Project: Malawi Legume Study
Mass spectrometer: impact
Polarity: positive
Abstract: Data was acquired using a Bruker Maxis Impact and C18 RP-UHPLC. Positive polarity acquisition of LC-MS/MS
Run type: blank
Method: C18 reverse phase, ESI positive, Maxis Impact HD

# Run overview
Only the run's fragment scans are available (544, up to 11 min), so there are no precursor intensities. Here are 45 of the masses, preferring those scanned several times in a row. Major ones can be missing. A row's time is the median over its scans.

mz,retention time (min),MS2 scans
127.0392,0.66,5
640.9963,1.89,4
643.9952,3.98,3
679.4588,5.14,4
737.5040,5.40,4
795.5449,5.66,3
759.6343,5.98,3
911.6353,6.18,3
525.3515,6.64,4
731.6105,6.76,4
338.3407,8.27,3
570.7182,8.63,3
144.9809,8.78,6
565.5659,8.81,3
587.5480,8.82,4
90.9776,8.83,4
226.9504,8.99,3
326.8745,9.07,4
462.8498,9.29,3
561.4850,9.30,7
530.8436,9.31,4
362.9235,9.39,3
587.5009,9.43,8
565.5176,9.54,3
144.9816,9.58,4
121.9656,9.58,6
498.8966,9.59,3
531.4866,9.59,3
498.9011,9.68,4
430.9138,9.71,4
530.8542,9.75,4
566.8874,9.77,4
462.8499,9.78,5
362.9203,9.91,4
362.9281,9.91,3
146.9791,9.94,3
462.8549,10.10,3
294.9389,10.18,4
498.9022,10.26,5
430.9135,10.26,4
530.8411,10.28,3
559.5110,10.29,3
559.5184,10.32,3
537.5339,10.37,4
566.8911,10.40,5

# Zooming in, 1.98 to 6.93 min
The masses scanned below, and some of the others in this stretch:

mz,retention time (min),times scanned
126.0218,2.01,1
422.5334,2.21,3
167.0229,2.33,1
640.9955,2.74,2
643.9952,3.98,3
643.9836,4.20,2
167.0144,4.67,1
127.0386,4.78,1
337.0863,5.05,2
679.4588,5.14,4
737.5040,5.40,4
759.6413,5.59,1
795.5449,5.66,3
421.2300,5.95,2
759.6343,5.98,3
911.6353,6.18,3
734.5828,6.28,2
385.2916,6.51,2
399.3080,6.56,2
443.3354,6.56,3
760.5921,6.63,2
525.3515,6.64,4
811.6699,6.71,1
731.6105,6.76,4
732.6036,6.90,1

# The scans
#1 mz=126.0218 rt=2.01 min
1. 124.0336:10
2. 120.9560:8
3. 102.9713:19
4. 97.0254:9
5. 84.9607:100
Ion formula probably C2H8NO3S+. This spectrum alone may not be enough to confirm it. Much of the strong signal is not assigned to this ion.

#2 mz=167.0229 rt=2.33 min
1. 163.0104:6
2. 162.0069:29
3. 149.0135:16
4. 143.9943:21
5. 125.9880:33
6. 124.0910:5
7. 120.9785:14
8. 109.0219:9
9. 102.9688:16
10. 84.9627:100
Reads as inorganic or metal-containing ion.

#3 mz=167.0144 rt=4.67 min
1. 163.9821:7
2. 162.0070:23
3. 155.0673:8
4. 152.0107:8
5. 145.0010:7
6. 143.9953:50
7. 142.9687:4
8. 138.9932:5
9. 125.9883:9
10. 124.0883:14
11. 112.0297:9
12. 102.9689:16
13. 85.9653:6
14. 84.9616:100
Reads as manganese adduct ion (MnC6H10NO+).

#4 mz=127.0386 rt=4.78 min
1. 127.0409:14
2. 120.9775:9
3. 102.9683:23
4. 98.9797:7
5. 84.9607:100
Reads as inorganic or metal-containing ion.

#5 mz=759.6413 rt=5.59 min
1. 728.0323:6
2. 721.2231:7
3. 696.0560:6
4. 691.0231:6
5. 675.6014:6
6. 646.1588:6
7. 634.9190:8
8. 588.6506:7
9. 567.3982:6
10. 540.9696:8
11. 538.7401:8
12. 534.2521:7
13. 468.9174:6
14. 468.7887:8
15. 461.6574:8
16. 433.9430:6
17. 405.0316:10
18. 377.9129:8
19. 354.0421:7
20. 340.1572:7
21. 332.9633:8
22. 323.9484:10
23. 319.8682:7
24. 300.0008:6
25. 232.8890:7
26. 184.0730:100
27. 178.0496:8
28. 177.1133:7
[M+H]+ of SM 38:1;O2, C43H87N2O6P (rule-based lipid annotation).
Annotated peaks: 184.0730 = C5H15NO4P+; 178.0496 = C9H8NO3+

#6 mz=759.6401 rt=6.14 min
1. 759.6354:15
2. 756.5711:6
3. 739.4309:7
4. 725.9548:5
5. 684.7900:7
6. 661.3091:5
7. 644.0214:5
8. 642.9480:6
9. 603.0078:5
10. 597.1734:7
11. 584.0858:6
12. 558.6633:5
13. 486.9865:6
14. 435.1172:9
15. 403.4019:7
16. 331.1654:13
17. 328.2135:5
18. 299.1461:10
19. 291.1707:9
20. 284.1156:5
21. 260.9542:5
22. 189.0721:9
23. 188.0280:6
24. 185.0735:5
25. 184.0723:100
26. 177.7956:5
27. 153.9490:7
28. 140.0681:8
Fragments are those of a sphingomyelin. Mass fits SM 38:1;O2, C43H87N2O6P, as [M+H]+. Only the total of carbons and double bonds is known.
Annotated peaks: 759.6354 = precursor; 403.4019 = C27H51N2+; 184.0723 = C5H15NO4P+

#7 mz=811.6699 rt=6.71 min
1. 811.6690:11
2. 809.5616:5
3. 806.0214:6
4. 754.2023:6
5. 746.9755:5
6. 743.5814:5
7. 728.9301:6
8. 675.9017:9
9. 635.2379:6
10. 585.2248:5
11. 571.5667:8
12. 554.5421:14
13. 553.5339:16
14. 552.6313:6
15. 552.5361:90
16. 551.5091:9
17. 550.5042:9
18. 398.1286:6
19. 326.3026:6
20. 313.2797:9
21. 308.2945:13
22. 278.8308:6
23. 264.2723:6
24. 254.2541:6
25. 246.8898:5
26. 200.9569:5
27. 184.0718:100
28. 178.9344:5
sphingomyelin; SM 42:3;O2; C47H91N2O6P; [M+H]+. Sum composition; the individual chains are not resolved.
Annotated peaks: 811.6690 = precursor; 552.5361 = C35H70NO3+; 308.2945 = C20H38NO+

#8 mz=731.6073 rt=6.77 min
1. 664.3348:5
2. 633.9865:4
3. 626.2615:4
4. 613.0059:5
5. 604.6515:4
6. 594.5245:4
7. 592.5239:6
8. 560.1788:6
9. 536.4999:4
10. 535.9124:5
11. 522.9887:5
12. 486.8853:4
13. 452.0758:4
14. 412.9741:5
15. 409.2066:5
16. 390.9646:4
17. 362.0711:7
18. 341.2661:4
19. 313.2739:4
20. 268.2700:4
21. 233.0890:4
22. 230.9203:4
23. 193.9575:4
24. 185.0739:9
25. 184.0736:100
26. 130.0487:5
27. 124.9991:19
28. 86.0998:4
Lipid: SM 36:1;O2 (C41H83N2O6P, [M+H]+). Sum composition; the individual chains are not resolved.
Annotated peaks: 313.2739 = C19H37O3+; 233.0890 = C5H18N2O6P+; 184.0736 = C5H15NO4P+; 130.0487 = C5H8NO3+

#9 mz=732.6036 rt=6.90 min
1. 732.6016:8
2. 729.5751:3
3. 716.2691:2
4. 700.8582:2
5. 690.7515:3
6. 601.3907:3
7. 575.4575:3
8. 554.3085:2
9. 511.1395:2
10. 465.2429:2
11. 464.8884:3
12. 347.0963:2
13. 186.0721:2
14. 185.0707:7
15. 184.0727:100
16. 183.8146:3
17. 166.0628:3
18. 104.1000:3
Ion C40H83N3O6P+, likely [M+NH4]+ of C40H79N2O6P; structure open.
Annotated peaks: 732.6016 = precursor; 185.0707 = C11H9N2O+

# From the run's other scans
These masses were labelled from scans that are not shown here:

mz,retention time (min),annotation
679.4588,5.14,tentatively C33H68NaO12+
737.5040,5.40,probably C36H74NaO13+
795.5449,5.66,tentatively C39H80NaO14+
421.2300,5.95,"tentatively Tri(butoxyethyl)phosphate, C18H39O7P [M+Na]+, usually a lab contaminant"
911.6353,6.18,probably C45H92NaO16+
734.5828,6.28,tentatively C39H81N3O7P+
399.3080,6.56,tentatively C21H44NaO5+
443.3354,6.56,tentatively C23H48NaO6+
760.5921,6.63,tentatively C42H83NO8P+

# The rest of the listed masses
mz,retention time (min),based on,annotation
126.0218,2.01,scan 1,tentatively C2H8NO3S+ (the spectrum may be mixed)
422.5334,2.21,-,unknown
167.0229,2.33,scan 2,probably an inorganic or metal-containing ion
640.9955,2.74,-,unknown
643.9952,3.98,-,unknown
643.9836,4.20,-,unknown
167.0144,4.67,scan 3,probably a manganese adduct ion
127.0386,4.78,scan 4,probably an inorganic or metal-containing ion
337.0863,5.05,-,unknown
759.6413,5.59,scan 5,"SM 38:1;O2, C43H87N2O6P [M+H]+"
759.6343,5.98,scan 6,"SM 38:1;O2, C43H87N2O6P [M+H]+"
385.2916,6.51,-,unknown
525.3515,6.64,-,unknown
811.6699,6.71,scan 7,"SM 42:3;O2, C47H91N2O6P [M+H]+"
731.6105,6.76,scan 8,"SM 36:1;O2, C41H83N2O6P [M+H]+"
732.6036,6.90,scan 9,probably C40H79N2O6P [M+NH4]+